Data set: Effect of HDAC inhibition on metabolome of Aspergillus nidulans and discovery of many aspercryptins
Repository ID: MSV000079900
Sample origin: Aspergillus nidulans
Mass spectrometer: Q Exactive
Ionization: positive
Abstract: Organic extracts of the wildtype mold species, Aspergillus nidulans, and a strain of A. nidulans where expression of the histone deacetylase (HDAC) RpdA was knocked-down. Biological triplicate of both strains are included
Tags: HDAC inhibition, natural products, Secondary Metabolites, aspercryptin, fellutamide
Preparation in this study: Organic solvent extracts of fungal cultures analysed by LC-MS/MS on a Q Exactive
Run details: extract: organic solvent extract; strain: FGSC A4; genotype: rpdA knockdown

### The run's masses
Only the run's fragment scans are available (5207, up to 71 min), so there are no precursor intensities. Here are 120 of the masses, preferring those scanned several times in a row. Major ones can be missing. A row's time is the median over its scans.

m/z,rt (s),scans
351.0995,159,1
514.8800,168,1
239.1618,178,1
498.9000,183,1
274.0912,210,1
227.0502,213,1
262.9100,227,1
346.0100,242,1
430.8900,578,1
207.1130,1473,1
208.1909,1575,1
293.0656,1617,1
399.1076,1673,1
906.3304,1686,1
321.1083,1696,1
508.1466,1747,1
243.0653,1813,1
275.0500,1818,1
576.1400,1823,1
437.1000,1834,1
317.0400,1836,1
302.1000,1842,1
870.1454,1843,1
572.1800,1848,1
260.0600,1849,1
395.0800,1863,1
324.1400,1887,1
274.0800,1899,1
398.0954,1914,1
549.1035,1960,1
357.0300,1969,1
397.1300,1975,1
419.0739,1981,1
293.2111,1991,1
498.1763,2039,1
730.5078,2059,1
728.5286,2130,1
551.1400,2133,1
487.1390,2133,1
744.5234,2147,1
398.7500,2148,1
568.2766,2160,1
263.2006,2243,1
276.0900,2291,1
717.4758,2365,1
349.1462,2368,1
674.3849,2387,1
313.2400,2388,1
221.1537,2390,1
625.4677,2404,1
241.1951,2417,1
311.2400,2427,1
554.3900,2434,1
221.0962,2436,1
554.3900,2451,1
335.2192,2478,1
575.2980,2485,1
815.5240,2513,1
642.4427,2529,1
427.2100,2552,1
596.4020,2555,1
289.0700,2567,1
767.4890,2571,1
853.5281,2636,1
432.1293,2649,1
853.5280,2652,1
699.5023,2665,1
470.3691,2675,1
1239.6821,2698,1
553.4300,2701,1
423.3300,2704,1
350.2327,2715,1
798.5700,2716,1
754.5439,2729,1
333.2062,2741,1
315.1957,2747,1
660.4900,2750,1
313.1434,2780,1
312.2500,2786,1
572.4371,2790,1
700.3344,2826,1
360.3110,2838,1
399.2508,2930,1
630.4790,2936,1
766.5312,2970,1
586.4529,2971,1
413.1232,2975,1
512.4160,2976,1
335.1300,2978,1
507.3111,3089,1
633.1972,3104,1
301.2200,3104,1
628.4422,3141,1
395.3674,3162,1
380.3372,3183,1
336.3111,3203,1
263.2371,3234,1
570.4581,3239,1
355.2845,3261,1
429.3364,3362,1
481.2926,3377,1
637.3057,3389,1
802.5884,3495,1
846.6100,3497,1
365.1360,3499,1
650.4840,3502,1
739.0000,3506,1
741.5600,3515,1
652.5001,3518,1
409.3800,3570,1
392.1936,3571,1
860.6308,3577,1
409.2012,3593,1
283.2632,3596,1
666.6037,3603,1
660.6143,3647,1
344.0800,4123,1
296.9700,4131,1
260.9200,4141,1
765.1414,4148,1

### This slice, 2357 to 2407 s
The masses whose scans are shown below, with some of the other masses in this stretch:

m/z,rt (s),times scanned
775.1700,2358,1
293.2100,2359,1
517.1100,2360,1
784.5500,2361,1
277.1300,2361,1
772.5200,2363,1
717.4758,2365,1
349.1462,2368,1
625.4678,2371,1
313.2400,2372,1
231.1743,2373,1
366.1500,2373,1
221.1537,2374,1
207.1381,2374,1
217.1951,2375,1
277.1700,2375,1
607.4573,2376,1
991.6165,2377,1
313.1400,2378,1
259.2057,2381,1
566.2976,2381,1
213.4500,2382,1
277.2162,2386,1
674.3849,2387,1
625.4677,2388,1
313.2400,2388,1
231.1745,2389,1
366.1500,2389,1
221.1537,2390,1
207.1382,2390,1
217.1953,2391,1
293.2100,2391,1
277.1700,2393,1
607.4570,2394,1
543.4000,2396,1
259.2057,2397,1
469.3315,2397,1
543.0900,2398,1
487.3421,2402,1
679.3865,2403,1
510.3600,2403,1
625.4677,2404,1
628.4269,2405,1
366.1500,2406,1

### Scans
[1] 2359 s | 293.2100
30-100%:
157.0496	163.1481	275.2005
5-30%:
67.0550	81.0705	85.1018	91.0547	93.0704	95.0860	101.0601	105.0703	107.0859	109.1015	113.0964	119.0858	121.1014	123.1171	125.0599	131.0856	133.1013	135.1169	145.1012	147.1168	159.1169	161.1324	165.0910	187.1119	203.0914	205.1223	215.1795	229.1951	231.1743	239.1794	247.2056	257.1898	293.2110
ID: Best ion formula, uncertain: C18H29O3+. Estimated probability 0.79.
Fragment ions: 293.2110: precursor; 275.2005: C18H27O2+ loss of H2O; 257.1898: C18H25O+ loss of 2 H2O; 247.2056: C17H27O+ loss of CH2O2; 239.1794: C18H23+ loss of 3 H2O; 231.1743: C16H23O+ loss of C2H6O2; 229.1951: C17H25+ loss of CH2O2 + H2O; 215.1795: C16H23+ loss of C2H6O3; 205.1223: C13H17O2+ loss of C5H12O; 165.0910: C10H13O2+; 163.1481: C12H19+; 161.1324: C12H17+; 159.1169: C12H15+; 147.1168: C11H15+; 145.1012: C11H13+; 135.1169: C10H15+; 133.1013: C10H13+; 131.0856: C10H11+; 125.0599: C7H9O2+; 123.1171: C9H15+; 121.1014: C9H13+; 119.0858: C9H11+; 113.0964: C7H13O+; 109.1015: C8H13+; 107.0859: C8H11+; 105.0703: C8H9+; 101.0601: C5H9O2+; 95.0860: C7H11+; 93.0704: C7H9+; 91.0547: C7H7+; 85.1018: C6H13+; 81.0705: C6H9+; 67.0550: C5H7+

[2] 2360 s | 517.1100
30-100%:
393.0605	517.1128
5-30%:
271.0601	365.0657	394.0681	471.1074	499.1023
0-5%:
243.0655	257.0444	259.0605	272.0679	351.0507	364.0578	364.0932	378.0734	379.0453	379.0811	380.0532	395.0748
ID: Best ion formula, uncertain: C28H21O10+. A better scan would help confirm this. Estimated probability 0.62.
Fragment ions: 517.1128: precursor; 499.1023: C28H19O9+ loss of H2O; 471.1074: C27H19O8+ loss of CH2O2; 394.0681: C21H14O8+•; 393.0605: C21H13O8+; 379.0811: C21H15O7+; 365.0657: C20H13O7+; 271.0601: C15H11O5+; 259.0605: C14H11O5+

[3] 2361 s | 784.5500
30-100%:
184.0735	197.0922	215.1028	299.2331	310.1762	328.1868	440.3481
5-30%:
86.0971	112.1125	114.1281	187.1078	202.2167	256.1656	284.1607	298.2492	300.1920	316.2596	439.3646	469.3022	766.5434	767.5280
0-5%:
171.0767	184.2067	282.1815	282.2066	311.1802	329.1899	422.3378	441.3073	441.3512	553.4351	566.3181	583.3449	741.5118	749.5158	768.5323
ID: Precursor loses NH3 to 767.5280. Small ions: 114.1281 C7H16N+, 112.1125 C7H14N+, 86.0971 C5H12N+. Formula: undetermined. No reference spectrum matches.

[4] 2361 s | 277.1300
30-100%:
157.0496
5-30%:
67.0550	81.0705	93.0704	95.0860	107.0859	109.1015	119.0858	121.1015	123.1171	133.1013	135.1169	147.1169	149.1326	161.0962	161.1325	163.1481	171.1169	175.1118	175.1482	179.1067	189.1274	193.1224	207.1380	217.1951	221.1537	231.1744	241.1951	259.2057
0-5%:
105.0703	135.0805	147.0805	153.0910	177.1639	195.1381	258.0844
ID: Small ions: 171.1169 C13H15+, 161.1325 C12H17+, 147.1169 C11H15+, 135.1169 C10H15+, 133.1013 C10H13+, 123.1171 C9H15+, 121.1015 C9H13+, 119.0858 C9H11+, 109.1015 C8H13+, 107.0859 C8H11+, 95.0860 C7H11+, 93.0704 C7H9+, 81.0705 C6H9+, 67.0550 C5H7+. Formula: undetermined. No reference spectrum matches.

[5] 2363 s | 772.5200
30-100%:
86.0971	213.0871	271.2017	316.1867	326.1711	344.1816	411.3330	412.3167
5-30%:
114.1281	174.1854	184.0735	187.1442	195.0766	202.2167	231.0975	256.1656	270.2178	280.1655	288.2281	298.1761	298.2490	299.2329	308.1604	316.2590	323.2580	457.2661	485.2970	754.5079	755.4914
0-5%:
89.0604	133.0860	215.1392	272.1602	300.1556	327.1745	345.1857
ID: Small ions: 174.1854 C10H24NO+, 114.1281 C7H16N+, 86.0971 C5H12N+. Formula: undetermined. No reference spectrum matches.

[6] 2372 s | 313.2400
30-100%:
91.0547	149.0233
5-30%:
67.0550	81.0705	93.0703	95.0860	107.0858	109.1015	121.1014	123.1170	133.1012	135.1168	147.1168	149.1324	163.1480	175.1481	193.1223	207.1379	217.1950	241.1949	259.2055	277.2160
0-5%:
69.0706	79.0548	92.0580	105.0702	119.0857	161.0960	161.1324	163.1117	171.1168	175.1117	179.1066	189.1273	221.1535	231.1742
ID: Small ions: 163.1480 C12H19+, 149.1324 C11H17+, 135.1168 C10H15+, 123.1170 C9H15+, 121.1014 C9H13+, 109.1015 C8H13+, 107.0858 C8H11+, 95.0860 C7H11+, 93.0703 C7H9+, 91.0547 C7H7+, 81.0705 C6H9+, 67.0550 C5H7+. Formula: undetermined. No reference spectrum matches.

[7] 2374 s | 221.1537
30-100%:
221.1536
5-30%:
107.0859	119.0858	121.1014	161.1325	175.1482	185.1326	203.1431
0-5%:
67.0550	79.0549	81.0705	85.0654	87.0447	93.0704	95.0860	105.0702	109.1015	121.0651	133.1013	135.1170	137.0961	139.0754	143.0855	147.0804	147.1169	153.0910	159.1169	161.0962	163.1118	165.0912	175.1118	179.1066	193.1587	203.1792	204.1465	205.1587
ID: Ion formula C14H21O2+; adduct and structure open. Estimated probability 1.00.
Fragment ions: 221.1536: precursor; 203.1431: C14H19O+ loss of H2O; 193.1587: C13H21O+ loss of CO; 185.1326: C14H17+ loss of 2 H2O; 179.1066: C11H15O2+ loss of C3H6; 175.1482: C13H19+ loss of CH2O2; 175.1118: C12H15O+ loss of C2H6O; 165.0912: C10H13O2+ loss of C4H8; 163.1118: C11H15O+ loss of C3H6O; 161.1325: C12H17+ loss of C2H4O2; 161.0962: C11H13O+ loss of C3H8O; 159.1169: C12H15+ loss of C2H6O2; 153.0910: C9H13O2+ loss of C5H8; 147.1169: C11H15+ loss of C3H6O2; 147.0804: C10H11O+ loss of C4H10O; 143.0855: C11H11+; 139.0754: C8H11O2+ loss of C6H10; 137.0961: C9H13O+ loss of C5H8O; 135.1170: C10H15+ loss of C4H6O2; 133.1013: C10H13+ loss of C4H8O2; 121.1014: C9H13+; 121.0651: C8H9O+; 119.0858: C9H11+; 109.1015: C8H13+; 107.0859: C8H11+; 105.0702: C8H9+; 95.0860: C7H11+; 93.0704: C7H9+; 87.0447: C4H7O2+; 85.0654: C5H9O+; 81.0705: C6H9+; 79.0549: C6H7+; 67.0550: C5H7+

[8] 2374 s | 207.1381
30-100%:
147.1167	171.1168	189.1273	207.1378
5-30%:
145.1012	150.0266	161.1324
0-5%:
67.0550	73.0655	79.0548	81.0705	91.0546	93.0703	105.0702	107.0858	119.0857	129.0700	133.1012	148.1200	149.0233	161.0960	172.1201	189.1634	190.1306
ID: Ion formula C13H19O2+; adduct and structure open. Estimated probability 1.00.
Fragment ions: 207.1378: precursor; 189.1273: C13H17O+ loss of H2O; 171.1168: C13H15+ loss of 2 H2O; 161.1324: C12H17+ loss of CH2O2; 161.0960: C11H13O+ loss of C2H6O; 147.1167: C11H15+ loss of C2H4O2; 145.1012: C11H13+ loss of C2H6O2; 107.0858: C8H11+; 93.0703: C7H9+; 73.0655: C4H9O+

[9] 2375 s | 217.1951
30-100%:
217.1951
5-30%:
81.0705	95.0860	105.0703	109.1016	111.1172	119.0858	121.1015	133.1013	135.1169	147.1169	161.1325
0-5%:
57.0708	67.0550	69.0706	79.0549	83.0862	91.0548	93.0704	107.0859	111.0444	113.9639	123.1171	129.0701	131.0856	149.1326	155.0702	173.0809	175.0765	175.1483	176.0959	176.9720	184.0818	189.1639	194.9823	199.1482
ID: Ion formula C16H25+; adduct and structure open. Estimated probability 1.00.
Fragment ions: 217.1951: precursor; 189.1639: C14H21+ loss of C2H4; 175.1483: C13H19+ loss of C3H6; 161.1325: C12H17+ loss of C4H8; 149.1326: C11H17+ loss of C5H8; 147.1169: C11H15+ loss of C5H10; 135.1169: C10H15+ loss of C6H10; 133.1013: C10H13+ loss of C6H12; 131.0856: C10H11+ loss of C6H14; 123.1171: C9H15+ loss of C7H10; 121.1015: C9H13+ loss of C7H12; 119.0858: C9H11+ loss of C7H14; 111.1172: C8H15+; 109.1016: C8H13+; 107.0859: C8H11+; 105.0703: C8H9+; 95.0860: C7H11+; 93.0704: C7H9+; 91.0548: C7H7+; 83.0862: C6H11+; 81.0705: C6H9+; 79.0549: C6H7+; 69.0706: C5H9+; 67.0550: C5H7+; 57.0708: C4H9+

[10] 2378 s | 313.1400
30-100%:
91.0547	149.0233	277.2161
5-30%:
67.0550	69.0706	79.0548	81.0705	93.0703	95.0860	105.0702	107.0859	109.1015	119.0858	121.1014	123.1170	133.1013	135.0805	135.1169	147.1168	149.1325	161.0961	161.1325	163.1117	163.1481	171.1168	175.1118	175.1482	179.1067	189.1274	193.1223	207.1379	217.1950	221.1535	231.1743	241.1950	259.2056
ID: Small ions: 171.1168 C13H15+, 163.1481 C12H19+, 161.1325 C12H17+, 149.1325 C11H17+, 147.1168 C11H15+, 135.1169 C10H15+, 133.1013 C10H13+, 123.1170 C9H15+, 121.1014 C9H13+, 119.0858 C9H11+, 109.1015 C8H13+, 107.0859 C8H11+, 105.0702 C8H9+, 95.0860 C7H11+, 93.0703 C7H9+, 91.0547 C7H7+, 81.0705 C6H9+, 79.0548 C6H7+, 69.0706 C5H9+, 67.0550 C5H7+. Formula: undetermined. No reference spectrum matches.

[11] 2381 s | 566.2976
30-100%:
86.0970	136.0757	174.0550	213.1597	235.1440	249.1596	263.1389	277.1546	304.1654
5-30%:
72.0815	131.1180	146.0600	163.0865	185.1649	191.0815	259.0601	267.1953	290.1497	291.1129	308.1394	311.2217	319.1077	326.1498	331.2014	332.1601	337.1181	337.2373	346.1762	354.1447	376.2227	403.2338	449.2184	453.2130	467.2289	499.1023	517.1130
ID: Best ion formula, uncertain: C30H40N5O6+. Estimated probability 0.60.
Fragment ions: 467.2289: C25H31N4O5+ loss of C5H9NO; 453.2130: C24H29N4O5+; 449.2184: C25H29N4O4+; 403.2338: C21H31N4O4+; 376.2227: C20H30N3O4+; 354.1447: C19H20N3O4+; 346.1762: C18H24N3O4+; 337.2373: C20H33O4+; 332.1601: C17H22N3O4+; 326.1498: C18H20N3O3+; 319.1077: C19H15N2O3+; 311.2217: C18H31O4+; 308.1394: C18H18N3O2+; 304.1654: C16H22N3O3+; 291.1129: C18H15N2O2+; 290.1497: C15H20N3O3+; 277.1546: C15H21N2O3+; 267.1953: C16H27O3+; 263.1389: C14H19N2O3+; 259.0601: C14H11O5+; 249.1596: C14H21N2O2+; 235.1440: C13H19N2O2+; 213.1597: C11H21N2O2+; 191.0815: C10H11N2O2+; 185.1649: C10H21N2O+; 174.0550: C10H8NO2+; 163.0865: C9H11N2O+; 146.0600: C9H8NO+; 136.0757: C8H10NO+; 131.1180: C6H15N2O+; 86.0970: C5H12N+; 72.0815: C4H10N+

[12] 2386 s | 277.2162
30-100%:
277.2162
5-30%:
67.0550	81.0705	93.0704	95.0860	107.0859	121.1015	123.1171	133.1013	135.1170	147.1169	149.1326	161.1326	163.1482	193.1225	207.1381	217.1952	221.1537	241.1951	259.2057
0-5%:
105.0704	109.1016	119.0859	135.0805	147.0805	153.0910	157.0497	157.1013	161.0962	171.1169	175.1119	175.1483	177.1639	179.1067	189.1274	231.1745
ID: Ion formula C18H29O2+; adduct and structure open. Estimated probability 1.00.
Fragment ions: 277.2162: precursor; 259.2057: C18H27O+ loss of H2O; 241.1951: C18H25+ loss of 2 H2O; 231.1745: C16H23O+ loss of C2H6O; 221.1537: C14H21O2+ loss of C4H8; 217.1952: C16H25+ loss of C2H4O2; 207.1381: C13H19O2+ loss of C5H10; 193.1225: C12H17O2+ loss of C6H12; 189.1274: C13H17O+ loss of C5H12O; 179.1067: C11H15O2+ loss of C7H14; 177.1639: C13H21+; 175.1483: C13H19+; 175.1119: C12H15O+; 163.1482: C12H19+; 161.1326: C12H17+; 161.0962: C11H13O+; 153.0910: C9H13O2+; 149.1326: C11H17+; 147.1169: C11H15+; 147.0805: C10H11O+; 135.1170: C10H15+; 135.0805: C9H11O+; 133.1013: C10H13+; 123.1171: C9H15+; 121.1015: C9H13+; 119.0859: C9H11+; 109.1016: C8H13+; 107.0859: C8H11+; 105.0704: C8H9+; 95.0860: C7H11+; 93.0704: C7H9+; 81.0705: C6H9+; 67.0550: C5H7+

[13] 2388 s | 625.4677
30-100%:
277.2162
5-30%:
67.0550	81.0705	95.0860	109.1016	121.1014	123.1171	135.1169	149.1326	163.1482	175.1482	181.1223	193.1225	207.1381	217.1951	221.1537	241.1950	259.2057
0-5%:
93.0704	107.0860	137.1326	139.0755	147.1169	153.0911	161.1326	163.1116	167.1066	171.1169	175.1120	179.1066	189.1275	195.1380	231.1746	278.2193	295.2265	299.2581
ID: Ion formula C36H65O8+; adduct and structure open. Estimated probability 0.99.
Fragment ions: 299.2581: C18H35O3+; 277.2162: C18H29O2+; 259.2057: C18H27O+; 241.1950: C18H25+; 231.1746: C16H23O+; 221.1537: C14H21O2+; 217.1951: C16H25+; 207.1381: C13H19O2+; 193.1225: C12H17O2+; 181.1223: C11H17O2+; 175.1482: C13H19+; 163.1482: C12H19+; 163.1116: C11H15O+; 161.1326: C12H17+; 153.0911: C9H13O2+; 149.1326: C11H17+; 135.1169: C10H15+; 123.1171: C9H15+; 121.1014: C9H13+; 109.1016: C8H13+; 95.0860: C7H11+; 93.0704: C7H9+; 81.0705: C6H9+; 67.0550: C5H7+

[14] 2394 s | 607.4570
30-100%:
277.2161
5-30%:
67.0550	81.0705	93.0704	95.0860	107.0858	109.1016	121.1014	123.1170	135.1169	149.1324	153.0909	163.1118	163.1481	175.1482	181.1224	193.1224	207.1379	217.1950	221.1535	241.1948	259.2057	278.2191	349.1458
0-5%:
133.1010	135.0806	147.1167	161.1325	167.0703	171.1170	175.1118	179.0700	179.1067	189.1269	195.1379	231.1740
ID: Ranked ion formulas (unconfirmed): C36H63O7+ 0.84. Top candidate: [M+H]+ of C36H62O7. If C36H63O7+: peaks explained: 277.2161 C18H29O2+, 259.2057 C18H27O+, 241.1948 C18H25+, 231.1740 C16H23O+, 221.1535 C14H21O2+, 217.1950 C16H25+, 207.1379 C13H19O2+, 195.1379 C12H19O2+, 193.1224 C12H17O2+, 181.1224 C11H17O2+, 179.1067 C11H15O2+, 175.1482 C13H19+, 163.1481 C12H19+, 163.1118 C11H15O+, 161.1325 C12H17+, 153.0909 C9H13O2+, 149.1324 C11H17+, 135.1169 C10H15+, 123.1170 C9H15+, 121.1014 C9H13+, 109.1016 C8H13+, 107.0858 C8H11+, 95.0860 C7H11+, 93.0704 C7H9+, 81.0705 C6H9+, 67.0550 C5H7+. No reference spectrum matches.

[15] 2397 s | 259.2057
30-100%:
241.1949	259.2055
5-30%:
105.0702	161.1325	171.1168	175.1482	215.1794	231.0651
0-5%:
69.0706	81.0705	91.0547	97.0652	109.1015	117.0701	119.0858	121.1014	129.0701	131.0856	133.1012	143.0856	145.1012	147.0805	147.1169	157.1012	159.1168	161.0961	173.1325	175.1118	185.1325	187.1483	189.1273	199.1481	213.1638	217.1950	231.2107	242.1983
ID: Ion formula C18H27O+; adduct and structure open. Estimated probability 1.00. Class: Fatty Acyls.
Fragment ions: 259.2055: precursor; 241.1949: C18H25+ loss of H2O; 231.2107: C17H27+ loss of CO; 215.1794: C16H23+ loss of C2H4O; 213.1638: C16H21+ loss of C2H6O; 199.1481: C15H19+ loss of C3H8O; 185.1325: C14H17+ loss of C4H10O; 175.1482: C13H19+ loss of C5H8O; 175.1118: C12H15O+ loss of C6H12; 173.1325: C13H17+ loss of C5H10O; 171.1168: C13H15+ loss of C5H12O; 161.1325: C12H17+ loss of C6H10O; 161.0961: C11H13O+ loss of C7H14; 159.1168: C12H15+; 157.1012: C12H13+; 147.1169: C11H15+; 145.1012: C11H13+; 133.1012: C10H13+; 131.0856: C10H11+; 119.0858: C9H11+; 117.0701: C9H9+; 105.0702: C8H9+; 97.0652: C6H9O+

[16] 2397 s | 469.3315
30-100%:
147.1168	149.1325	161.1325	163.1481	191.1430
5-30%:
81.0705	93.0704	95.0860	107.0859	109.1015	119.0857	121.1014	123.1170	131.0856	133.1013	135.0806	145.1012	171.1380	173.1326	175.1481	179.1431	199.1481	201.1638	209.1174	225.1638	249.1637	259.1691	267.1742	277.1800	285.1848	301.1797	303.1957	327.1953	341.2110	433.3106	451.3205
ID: Ion formula C30H45O4+; adduct and structure open. Estimated probability 1.00.
Fragment ions: 451.3205: C30H43O3+ loss of H2O; 433.3106: C30H41O2+ loss of 2 H2O; 341.2110: C22H29O3+; 327.1953: C21H27O3+; 303.1957: C19H27O3+; 301.1797: C19H25O3+; 285.1848: C19H25O2+; 277.1800: C17H25O3+; 267.1742: C19H23O+; 259.1691: C17H23O2+; 249.1637: C19H21+; 225.1638: C17H21+; 209.1174: C12H17O3+; 201.1638: C15H21+; 199.1481: C15H19+; 191.1430: C13H19O+; 179.1431: C12H19O+; 175.1481: C13H19+; 173.1326: C13H17+; 171.1380: C10H19O2+; 163.1481: C12H19+; 161.1325: C12H17+; 149.1325: C11H17+; 147.1168: C11H15+; 145.1012: C11H13+; 135.0806: C9H11O+; 133.1013: C10H13+; 131.0856: C10H11+; 123.1170: C9H15+; 121.1014: C9H13+; 119.0857: C9H11+; 109.1015: C8H13+; 107.0859: C8H11+; 95.0860: C7H11+; 93.0704: C7H9+; 81.0705: C6H9+

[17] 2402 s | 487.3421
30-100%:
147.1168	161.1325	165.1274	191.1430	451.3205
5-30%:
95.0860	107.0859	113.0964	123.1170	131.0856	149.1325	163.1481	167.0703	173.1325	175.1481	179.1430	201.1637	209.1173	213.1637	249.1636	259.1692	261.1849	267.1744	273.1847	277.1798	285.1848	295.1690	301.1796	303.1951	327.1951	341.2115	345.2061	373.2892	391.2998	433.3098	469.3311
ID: Ion formula C30H47O5+; adduct and structure open. Estimated probability 1.00.
Fragment ions: 469.3311: C30H45O4+ loss of H2O; 451.3205: C30H43O3+ loss of 2 H2O; 433.3098: C30H41O2+ loss of 3 H2O; 391.2998: C28H39O+; 373.2892: C28H37+; 345.2061: C21H29O4+; 341.2115: C22H29O3+; 327.1951: C21H27O3+; 303.1951: C19H27O3+; 301.1796: C19H25O3+; 285.1848: C19H25O2+; 277.1798: C17H25O3+; 273.1847: C18H25O2+; 267.1744: C19H23O+; 261.1849: C17H25O2+; 259.1692: C17H23O2+; 249.1636: C19H21+; 213.1637: C16H21+; 209.1173: C12H17O3+; 201.1637: C15H21+; 191.1430: C13H19O+; 179.1430: C12H19O+; 175.1481: C13H19+; 173.1325: C13H17+; 167.0703: C9H11O3+; 165.1274: C11H17O+; 163.1481: C12H19+; 161.1325: C12H17+; 149.1325: C11H17+; 147.1168: C11H15+; 131.0856: C10H11+; 123.1170: C9H15+; 113.0964: C7H13O+; 107.0859: C8H11+; 95.0860: C7H11+

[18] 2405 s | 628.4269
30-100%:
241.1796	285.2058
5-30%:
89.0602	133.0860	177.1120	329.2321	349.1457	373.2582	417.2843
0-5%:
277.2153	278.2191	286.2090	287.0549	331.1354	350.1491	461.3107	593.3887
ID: Ion C30H62NO12+, likely [M+NH4]+ of C30H58O12; structure open. Estimated probability 0.94.
Structure candidates for C30H58O12 [M+NH4]+, most likely first: 0.16 O=C(O)CCCCCCCCCCCCC(=O)OCCOCCOCCOCCOCCOCCOCCOCCO (in silico); 0.84 not listed
Fragment ions: 329.2321: C18H33O5+; 285.2058: C16H29O4+; 241.1796: C14H25O3+; 177.1120: C8H17O4+; 133.0860: C6H13O3+; 89.0602: C4H9O2+

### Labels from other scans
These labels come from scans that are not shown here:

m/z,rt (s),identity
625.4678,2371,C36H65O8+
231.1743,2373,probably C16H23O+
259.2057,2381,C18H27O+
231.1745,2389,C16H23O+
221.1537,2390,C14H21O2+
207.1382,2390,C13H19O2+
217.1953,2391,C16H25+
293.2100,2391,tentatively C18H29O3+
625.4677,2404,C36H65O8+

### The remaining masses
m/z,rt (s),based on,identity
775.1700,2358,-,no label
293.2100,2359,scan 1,tentatively C18H29O3+
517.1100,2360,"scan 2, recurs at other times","tentatively C28H21O10+ (perhaps background, or a peak's tail)"
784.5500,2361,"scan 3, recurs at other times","no label (perhaps background, or a peak's tail)"
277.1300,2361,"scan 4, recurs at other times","no label (perhaps background, or a peak's tail)"
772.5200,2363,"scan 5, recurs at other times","no label (perhaps background, or a peak's tail)"
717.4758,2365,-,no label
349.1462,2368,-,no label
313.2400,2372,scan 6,no label
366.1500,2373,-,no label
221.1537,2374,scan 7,C14H21O2+
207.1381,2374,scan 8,C13H19O2+
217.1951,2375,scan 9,C16H25+
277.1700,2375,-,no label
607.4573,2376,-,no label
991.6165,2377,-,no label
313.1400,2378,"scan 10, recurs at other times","no label (perhaps background, or a peak's tail)"
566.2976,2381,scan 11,tentatively C30H40N5O6+
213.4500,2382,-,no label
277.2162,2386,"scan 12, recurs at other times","C18H29O2+ (perhaps background, or a peak's tail)"
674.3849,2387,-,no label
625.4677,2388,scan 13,C36H65O8+
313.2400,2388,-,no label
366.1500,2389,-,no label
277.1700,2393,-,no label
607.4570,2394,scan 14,no label
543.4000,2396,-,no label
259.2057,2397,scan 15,C18H27O+
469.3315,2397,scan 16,C30H45O4+
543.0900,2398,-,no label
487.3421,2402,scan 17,C30H47O5+
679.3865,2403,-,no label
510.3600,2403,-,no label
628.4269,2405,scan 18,probably C30H58O12 [M+NH4]+
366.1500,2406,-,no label